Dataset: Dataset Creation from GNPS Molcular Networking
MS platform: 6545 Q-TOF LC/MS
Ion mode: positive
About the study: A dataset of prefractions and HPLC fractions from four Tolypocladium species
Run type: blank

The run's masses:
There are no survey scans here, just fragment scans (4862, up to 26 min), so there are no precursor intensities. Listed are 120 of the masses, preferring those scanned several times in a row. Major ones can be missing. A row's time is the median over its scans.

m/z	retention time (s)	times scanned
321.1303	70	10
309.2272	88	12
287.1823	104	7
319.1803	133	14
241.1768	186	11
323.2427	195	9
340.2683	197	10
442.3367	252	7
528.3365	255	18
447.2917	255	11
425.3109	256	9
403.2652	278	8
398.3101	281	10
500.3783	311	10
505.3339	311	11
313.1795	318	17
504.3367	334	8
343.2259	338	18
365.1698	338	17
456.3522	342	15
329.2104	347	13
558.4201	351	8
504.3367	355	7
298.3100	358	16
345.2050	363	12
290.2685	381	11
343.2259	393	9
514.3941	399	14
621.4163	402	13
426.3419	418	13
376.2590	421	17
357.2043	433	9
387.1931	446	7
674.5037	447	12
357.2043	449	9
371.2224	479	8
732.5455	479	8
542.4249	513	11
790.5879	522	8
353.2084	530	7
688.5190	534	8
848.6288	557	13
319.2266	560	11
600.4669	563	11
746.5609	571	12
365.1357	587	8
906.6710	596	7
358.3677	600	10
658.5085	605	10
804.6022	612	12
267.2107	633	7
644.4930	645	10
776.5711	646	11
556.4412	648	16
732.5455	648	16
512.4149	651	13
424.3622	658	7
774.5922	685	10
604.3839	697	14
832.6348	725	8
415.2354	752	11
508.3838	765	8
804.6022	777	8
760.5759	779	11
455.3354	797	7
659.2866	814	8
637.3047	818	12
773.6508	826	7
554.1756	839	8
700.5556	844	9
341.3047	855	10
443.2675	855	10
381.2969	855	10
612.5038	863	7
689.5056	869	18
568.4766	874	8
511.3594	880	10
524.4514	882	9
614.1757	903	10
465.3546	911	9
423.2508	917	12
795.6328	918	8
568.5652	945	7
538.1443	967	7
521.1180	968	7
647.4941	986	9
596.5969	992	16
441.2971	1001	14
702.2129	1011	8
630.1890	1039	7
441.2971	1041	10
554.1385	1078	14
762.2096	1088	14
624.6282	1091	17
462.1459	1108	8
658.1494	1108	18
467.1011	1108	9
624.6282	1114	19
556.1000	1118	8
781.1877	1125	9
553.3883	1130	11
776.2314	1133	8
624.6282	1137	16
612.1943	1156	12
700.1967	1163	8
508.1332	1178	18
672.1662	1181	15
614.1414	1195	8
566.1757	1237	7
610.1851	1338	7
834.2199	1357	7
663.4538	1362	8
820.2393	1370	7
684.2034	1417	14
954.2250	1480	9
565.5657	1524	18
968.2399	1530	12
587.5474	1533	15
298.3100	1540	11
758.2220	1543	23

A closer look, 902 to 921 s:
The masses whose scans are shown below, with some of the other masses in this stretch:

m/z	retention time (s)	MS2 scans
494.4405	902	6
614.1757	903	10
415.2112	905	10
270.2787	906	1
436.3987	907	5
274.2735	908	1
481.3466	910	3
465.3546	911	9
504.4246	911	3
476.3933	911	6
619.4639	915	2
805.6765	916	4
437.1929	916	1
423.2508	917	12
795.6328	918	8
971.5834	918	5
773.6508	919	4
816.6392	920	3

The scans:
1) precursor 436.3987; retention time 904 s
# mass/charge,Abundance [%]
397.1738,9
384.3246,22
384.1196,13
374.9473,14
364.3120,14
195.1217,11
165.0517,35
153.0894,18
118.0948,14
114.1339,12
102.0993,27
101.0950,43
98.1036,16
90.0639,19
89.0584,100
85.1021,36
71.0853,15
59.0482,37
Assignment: Best ion formula, uncertain: C24H54NO5+. This scan alone may not settle the call.

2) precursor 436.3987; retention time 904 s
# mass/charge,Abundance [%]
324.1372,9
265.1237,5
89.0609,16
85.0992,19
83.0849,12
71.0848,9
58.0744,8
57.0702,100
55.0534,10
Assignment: Best ion formula, uncertain: C24H54NO5+. This scan alone may not settle the call. Estimated probability 0.72.
Peaks:
- 55.0534 C4H7+
- 57.0702 C4H9+
- 71.0848 C5H11+
- 83.0849 C6H11+
Chance of each structure for C24H50O5 [M+NH4]+:
- 0.30 2-[2-[2-(2-hexadecoxyethoxy)ethoxy]ethoxy]ethanol, CCCCCCCCCCCCCCCCOCCOCCOCCOCCO
- 0.70 none of these

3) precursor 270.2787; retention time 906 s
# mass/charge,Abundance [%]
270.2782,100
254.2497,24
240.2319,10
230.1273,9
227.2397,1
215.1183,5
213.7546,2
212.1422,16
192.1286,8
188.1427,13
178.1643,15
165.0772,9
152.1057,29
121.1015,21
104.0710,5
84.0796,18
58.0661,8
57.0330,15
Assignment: The ion is C17H36NO+. This scan alone may not settle the call.

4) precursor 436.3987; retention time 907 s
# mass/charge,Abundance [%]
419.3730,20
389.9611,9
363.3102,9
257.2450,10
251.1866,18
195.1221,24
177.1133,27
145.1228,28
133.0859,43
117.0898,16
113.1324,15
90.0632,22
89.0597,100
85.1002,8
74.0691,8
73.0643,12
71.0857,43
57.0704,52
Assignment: C24H54NO5+; most likely C24H50O5 as [M+NH4]+. No structure assigned. Estimated probability 0.94. Likely class: Organooxygen compounds.
Peaks:
- 57.0704 C4H9+
- 71.0857 C5H11+
- 73.0643 C4H9O+
- 85.1002 C6H13+
- 113.1324 C8H17+
- 145.1228 C8H17O2+
- 195.1221 C8H19O5+
- 251.1866 C12H27O5+
- 363.3102 C20H43O5+ (loss of C4H11N)
- 419.3730 C24H51O5+ (loss of NH3)

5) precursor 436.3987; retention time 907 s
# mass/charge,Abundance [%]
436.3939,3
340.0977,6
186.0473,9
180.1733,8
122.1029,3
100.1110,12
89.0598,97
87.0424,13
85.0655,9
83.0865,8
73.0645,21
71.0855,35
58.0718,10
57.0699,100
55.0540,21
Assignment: Likely 2-[2-[2-(2-hexadecoxyethoxy)ethoxy]ethoxy]ethanol, CCCCCCCCCCCCCCCCOCCOCCOCCOCCO or a close isomer (C24H50O5, [M+NH4]+). Estimated probability 0.72.
Peaks:
- 55.0540 C4H7+
- 57.0699 C4H9+
- 71.0855 C5H11+
- 73.0645 C4H9O+
- 85.0655 C5H9O+
- 436.3939 C24H54NO5+ precursor

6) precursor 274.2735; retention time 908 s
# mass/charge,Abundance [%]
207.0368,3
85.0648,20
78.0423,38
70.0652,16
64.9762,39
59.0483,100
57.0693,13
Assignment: The ion is C16H36NO2+. Estimated probability 0.95.
Peaks:
- 57.0693 C4H9+
- 59.0483 C3H7O+
- 70.0652 C4H8N+
- 85.0648 C5H9O+

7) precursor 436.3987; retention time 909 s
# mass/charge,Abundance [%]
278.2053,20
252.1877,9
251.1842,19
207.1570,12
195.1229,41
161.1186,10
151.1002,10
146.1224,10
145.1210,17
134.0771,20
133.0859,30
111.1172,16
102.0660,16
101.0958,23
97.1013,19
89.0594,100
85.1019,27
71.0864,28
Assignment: C24H54NO5+; most likely C24H50O5 as [M+NH4]+. No structure assigned. Estimated probability 0.74.
Peaks:
- 71.0864 C5H11+
- 85.1019 C6H13+
- 97.1013 C7H13+
- 101.0958 C6H13O+
- 111.1172 C8H15+
- 195.1229 C8H19O5+
- 251.1842 C12H27O5+
Chance of each structure for C24H50O5 [M+NH4]+:
- 0.48 2-[2-[2-(2-hexadecoxyethoxy)ethoxy]ethoxy]ethanol, CCCCCCCCCCCCCCCCOCCOCCOCCOCCO
- 0.52 none of these

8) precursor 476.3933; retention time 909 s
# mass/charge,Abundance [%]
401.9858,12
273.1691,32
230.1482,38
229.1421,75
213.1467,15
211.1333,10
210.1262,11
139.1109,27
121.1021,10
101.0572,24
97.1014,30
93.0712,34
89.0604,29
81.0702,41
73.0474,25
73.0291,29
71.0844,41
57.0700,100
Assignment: [M+NH4]+ of C26H50O6; a weak lead is bis(2-hexoxyethyl) decanedioate, CCCCCCOCCOC(=O)CCCCCCCCC(=O)OCCOCCCCCC or something close to it. Estimated probability 0.51.
Peaks:
- 57.0700 C4H9+
- 71.0844 C5H11+
- 73.0291 C3H5O2+
- 81.0702 C6H9+
- 97.1014 C7H13+
- 139.1109 C9H15O+
- 211.1333 C12H19O3+
- 229.1421 C12H21O4+

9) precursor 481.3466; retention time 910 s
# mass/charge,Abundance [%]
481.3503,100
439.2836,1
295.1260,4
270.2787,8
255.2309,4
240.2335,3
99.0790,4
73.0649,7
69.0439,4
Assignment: Elutes with scan 8, and the two masses fit one molecule, C26H50O6, as [M+NH4]+ there and [M+Na]+ here. The ion is then C26H50NaO6+.

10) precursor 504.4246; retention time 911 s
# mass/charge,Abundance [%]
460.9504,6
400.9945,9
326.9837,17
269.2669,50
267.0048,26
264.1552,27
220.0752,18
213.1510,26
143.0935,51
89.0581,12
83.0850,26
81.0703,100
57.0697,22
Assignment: Small ions: 83.0850 C6H11+, 81.0703 C6H9+, 57.0697 C4H9+.

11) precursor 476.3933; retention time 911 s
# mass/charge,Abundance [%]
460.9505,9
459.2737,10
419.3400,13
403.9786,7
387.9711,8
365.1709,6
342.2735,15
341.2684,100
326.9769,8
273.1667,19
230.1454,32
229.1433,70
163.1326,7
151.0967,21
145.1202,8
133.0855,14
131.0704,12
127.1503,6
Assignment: C26H54NO6+; most likely C26H50O6 as [M+NH4]+. No structure assigned. Much of the strong signal is not assigned to this ion.

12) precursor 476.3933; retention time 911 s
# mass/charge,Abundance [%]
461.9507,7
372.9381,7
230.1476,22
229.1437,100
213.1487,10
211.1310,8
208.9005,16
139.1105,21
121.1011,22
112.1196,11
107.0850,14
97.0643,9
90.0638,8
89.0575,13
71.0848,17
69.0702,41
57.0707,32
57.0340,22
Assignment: Best ion formula, uncertain: C26H54NO6+. Estimated probability 0.64.
Peaks:
- 57.0340 C3H5O+
- 57.0707 C4H9+
- 69.0702 C5H9+
- 71.0848 C5H11+
- 97.0643 C6H9O+
- 107.0850 C8H11+
- 121.1011 C9H13+
- 213.1487 C12H21O3+
- 229.1437 C12H21O4+
Chance of each structure for C26H50O6 [M+NH4]+:
- 0.27 bis(2-hexoxyethyl) decanedioate, CCCCCCOCCOC(=O)CCCCCCCCC(=O)OCCOCCCCCC
- 0.73 none of these

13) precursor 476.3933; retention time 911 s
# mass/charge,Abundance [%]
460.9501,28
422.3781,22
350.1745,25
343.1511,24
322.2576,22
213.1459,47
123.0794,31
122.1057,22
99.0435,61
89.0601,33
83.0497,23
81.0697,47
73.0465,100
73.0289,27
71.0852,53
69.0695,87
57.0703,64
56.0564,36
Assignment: The ion is C26H54NO6+. This scan alone may not settle the call. Estimated probability 0.96.
Peaks:
- 57.0703 C4H9+
- 69.0695 C5H9+
- 71.0852 C5H11+
- 73.0289 C3H5O2+
- 81.0697 C6H9+
- 83.0497 C5H7O+
- 99.0435 C5H7O2+
- 123.0794 C8H11O+
- 322.2576 C16H36NO5+

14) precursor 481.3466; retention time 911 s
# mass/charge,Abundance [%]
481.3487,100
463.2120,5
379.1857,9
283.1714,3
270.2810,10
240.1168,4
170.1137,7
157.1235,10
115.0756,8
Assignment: Elutes with scan 8, and together they fit one molecule, C26H50O6, as [M+NH4]+ there and [M+Na]+ here. The ion is then C26H50NaO6+.

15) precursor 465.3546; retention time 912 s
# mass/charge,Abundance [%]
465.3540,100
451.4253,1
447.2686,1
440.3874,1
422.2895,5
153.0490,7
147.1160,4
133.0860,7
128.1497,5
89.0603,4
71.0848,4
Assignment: Small ions: 147.1160 C11H15+, 133.0860 C6H13O3+, 89.0603 C4H9O2+, 71.0848 C5H11+. Commonly read as 133.0860 (polyethylene glycol unit), 89.0603 (polyethylene glycol unit), though other structures fit.

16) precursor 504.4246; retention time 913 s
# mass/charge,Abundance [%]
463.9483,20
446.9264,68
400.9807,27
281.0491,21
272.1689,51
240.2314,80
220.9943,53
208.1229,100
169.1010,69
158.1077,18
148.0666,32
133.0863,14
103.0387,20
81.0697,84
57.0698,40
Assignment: Small ions: 169.1010 C13H13+, 133.0863 C6H13O3+, 103.0387 C4H7O3+, 81.0697 C6H9+, 57.0698 C4H9+.

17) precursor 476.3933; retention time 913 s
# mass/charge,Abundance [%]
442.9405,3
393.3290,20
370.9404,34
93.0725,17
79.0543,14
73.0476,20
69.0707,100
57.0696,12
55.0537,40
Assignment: [M+NH4]+ of C26H50O6; a weak lead is bis(2-hexoxyethyl) decanedioate, CCCCCCOCCOC(=O)CCCCCCCCC(=O)OCCOCCCCCC or something close to it. This scan alone may not settle the call. Estimated probability 0.51.
Peaks:
- 55.0537 C4H7+
- 57.0696 C4H9+
- 69.0707 C5H9+
- 79.0543 C6H7+

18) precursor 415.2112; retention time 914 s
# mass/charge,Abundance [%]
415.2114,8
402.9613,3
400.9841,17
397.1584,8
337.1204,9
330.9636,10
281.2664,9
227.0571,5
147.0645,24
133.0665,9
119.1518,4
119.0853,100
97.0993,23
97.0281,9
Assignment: Best ion formula, uncertain: C24H31O6+. Estimated probability 0.71.
Peaks:
- 97.0281 C5H5O2+
- 119.0853 C9H11+
- 147.0645 C6H11O4+
- 415.2114 C24H31O6+ precursor
Chance of each structure:
- 0.17 Schizandrin, COc1cc2c(c(OC)c1OC)-c1c(cc(OC)c(OC)c1OC)CC(C)(O)C(C)C2 as [M+H-H2O]+
- 0.06 CCc1ccc(C2OC3COC(c4ccc(CC)cc4)OC3C(C(O)CO)O2)cc1 as [M+H]+
- 0.05 Dimethyldibenzylidene sorbitol, Cc1ccc(C2OC3COC(c4ccc(C)c(C)c4)OC3C(C(O)CO)O2)cc1C as [M+H]+
- 0.72 none of these

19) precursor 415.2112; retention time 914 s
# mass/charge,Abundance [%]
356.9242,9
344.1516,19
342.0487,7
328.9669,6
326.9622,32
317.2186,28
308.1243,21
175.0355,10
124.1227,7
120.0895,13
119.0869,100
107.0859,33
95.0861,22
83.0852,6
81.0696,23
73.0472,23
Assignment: Best ion formula, uncertain: C24H31O6+. This scan alone may not settle the call.

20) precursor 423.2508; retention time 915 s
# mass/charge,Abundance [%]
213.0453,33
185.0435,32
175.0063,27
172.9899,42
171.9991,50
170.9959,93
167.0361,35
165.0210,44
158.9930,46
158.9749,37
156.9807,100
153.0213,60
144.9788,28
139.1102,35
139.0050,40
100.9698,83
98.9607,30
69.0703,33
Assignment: Small ions: 69.0703 C5H9+.

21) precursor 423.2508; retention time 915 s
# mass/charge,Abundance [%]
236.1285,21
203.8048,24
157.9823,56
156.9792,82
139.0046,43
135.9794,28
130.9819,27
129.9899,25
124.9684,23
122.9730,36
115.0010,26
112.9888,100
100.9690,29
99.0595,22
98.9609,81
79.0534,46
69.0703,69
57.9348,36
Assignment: Small ions: 79.0534 C6H7+, 69.0703 C5H9+.

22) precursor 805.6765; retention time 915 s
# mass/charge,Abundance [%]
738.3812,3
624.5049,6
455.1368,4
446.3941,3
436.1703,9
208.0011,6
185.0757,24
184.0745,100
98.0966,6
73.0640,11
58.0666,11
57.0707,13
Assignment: Likely the lipid PC O-37:1 (C45H90NO7P, [M+NH4]+). Estimated probability 0.74.
Peaks:
- 57.0707 C4H9+
- 73.0640 C4H9O+
- 98.0966 C6H12N+
- 208.0011 C5H7NO6P+

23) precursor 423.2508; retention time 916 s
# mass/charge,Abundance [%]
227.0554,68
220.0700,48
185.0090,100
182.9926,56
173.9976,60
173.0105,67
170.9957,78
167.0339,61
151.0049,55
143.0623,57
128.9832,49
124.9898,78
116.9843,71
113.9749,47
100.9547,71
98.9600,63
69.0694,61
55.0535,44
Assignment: Small ions: 69.0694 C5H9+, 55.0535 C4H7+.

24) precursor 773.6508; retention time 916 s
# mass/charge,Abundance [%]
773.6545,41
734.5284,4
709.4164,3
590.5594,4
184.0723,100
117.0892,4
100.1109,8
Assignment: Fragments are those of a sphingomyelin. Mass fits SM 39:1;O2, C44H89N2O6P, as [M+H]+. Only the total of carbons and double bonds is known.
Peaks:
- 184.0723 C5H15NO4P+
- 773.6545 C44H90N2O6P+ precursor

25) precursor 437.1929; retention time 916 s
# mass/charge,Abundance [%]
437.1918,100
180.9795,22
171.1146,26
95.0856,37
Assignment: The ion is C24H30NaO6+. Estimated probability 0.93.
Peaks:
- 95.0856 C7H11+
- 437.1918 C24H30NaO6+ precursor

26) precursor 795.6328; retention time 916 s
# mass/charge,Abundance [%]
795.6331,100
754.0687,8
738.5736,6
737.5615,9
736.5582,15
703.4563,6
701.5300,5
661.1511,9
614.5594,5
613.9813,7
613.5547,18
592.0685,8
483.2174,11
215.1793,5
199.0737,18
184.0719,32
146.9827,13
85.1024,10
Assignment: Comes out with scan 24, and together they fit one molecule, C44H89N2O6P, as [M+H]+ there and [M+Na]+ here. That would make the ion C44H89N2NaO6P+.

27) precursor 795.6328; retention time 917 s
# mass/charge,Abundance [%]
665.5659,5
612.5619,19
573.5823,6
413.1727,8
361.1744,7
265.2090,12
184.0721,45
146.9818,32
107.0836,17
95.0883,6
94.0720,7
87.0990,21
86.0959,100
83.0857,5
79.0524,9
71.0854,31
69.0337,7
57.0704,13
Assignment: Elutes with scan 24, and together they fit one molecule, C44H89N2O6P, as [M+H]+ there and [M+Na]+ here. A weak lead: SM 39:1;O2, C44H89N2O6P, [M+Na]+. This scan alone may not settle the call. Estimated probability 0.69.
Peaks:
- 57.0704 C4H9+
- 69.0337 C4H5O+
- 71.0854 C5H11+
- 83.0857 C6H11+
- 86.0959 C5H12N+
- 146.9818 C2H5NaO4P+

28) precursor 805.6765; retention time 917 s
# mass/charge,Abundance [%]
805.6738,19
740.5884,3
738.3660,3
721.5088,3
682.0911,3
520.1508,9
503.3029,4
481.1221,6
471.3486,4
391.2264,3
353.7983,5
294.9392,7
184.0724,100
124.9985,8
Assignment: Likely the lipid PC O-37:1 (C45H90NO7P, [M+NH4]+). Estimated probability 0.74.
Peaks:
- 124.9985 C4HN2O3+
- 184.0724 C5H15NO4P+
- 805.6738 C45H94N2O7P+ precursor

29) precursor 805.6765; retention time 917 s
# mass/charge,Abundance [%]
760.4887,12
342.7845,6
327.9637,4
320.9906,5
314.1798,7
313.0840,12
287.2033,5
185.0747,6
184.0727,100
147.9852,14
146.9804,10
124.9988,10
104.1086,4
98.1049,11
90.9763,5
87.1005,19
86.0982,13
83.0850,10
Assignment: C45H94N2O7P+; most likely C45H90NO7P as [M+NH4]+. No structure assigned. Estimated probability 0.74.
Peaks:
- 83.0850 C6H11+
- 184.0727 C5H15NO4P+

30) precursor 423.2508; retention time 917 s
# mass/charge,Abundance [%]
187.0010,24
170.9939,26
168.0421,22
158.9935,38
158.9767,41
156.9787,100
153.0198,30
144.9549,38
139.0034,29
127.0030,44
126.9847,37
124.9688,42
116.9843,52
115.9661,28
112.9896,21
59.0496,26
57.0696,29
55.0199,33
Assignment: Small ions: 127.0030 C5H3O4+, 59.0496 C3H7O+, 57.0696 C4H9+.

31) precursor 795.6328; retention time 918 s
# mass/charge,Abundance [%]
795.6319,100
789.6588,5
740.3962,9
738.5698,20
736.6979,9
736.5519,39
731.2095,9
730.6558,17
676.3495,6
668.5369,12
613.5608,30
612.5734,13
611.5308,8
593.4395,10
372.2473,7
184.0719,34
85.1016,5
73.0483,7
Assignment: Appears at about the same time as scan 24, and together they fit one molecule, C44H89N2O6P, as [M+H]+ there and [M+Na]+ here. The ion is then C44H89N2NaO6P+.

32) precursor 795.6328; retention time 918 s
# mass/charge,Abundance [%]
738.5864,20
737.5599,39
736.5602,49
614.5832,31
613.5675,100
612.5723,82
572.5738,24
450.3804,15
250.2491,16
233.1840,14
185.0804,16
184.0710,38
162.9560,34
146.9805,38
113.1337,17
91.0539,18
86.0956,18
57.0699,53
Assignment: Comes out with scan 24, and the two masses fit one molecule, C44H89N2O6P, as [M+H]+ there and [M+Na]+ here. The ion is then C44H89N2NaO6P+.
Peaks:
- 57.0699 C4H9+
- 86.0956 C5H12N+
- 91.0539 C7H7+
- 250.2491 C15H33NNa+
- 612.5723 C41H74NO2+
- 736.5602 C41H80NNaO6P+ (loss of C3H9N)
- 737.5599 C40H79N2NaO6P+ (loss of C4H10)

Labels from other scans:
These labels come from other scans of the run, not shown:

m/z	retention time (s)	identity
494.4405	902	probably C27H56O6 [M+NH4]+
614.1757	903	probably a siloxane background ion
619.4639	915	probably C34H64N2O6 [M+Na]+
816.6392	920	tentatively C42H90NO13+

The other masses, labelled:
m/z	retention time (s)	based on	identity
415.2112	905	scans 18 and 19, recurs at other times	tentatively C24H31O6+ (perhaps background, or a peak's tail)
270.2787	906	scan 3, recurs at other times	probably C17H36NO+ (perhaps background, or a peak's tail)
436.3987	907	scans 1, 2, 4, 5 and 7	likely 2-[2-[2-(2-hexadecoxyethoxy)ethoxy]ethoxy]ethanol or an isomer, C24H50O5 [M+NH4]+, usually a lab contaminant
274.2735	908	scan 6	C16H36NO2+
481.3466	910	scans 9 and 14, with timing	probably [M+Na]+ of the molecule that gives 476.3933 (tentatively bis(2-hexoxyethyl) decanedioate or an isomer)
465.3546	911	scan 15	unassigned
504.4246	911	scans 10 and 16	unassigned
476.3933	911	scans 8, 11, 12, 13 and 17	tentatively bis(2-hexoxyethyl) decanedioate or an isomer, C26H50O6 [M+NH4]+
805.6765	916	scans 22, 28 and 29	likely PC O-37:1, C45H90NO7P [M+NH4]+
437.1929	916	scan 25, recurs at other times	C24H30NaO6+ (perhaps background, or a peak's tail)
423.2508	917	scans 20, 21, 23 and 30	unassigned
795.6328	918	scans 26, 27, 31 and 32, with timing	probably [M+Na]+ of the molecule that gives 773.6508 (SM 39:1;O2)
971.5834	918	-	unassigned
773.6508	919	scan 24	SM 39:1;O2, C44H89N2O6P [M+H]+

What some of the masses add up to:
- At 911 s, 2 masses probably come from one molecule, tentatively bis(2-hexoxyethyl) decanedioate or an isomer (C26H50O6): 476.3933 [M+NH4]+ and 481.3466 [M+Na]+.
- At 919 s, 2 masses probably come from one molecule, SM 39:1;O2 (C44H89N2O6P): 773.6508 [M+H]+ and 795.6328 [M+Na]+.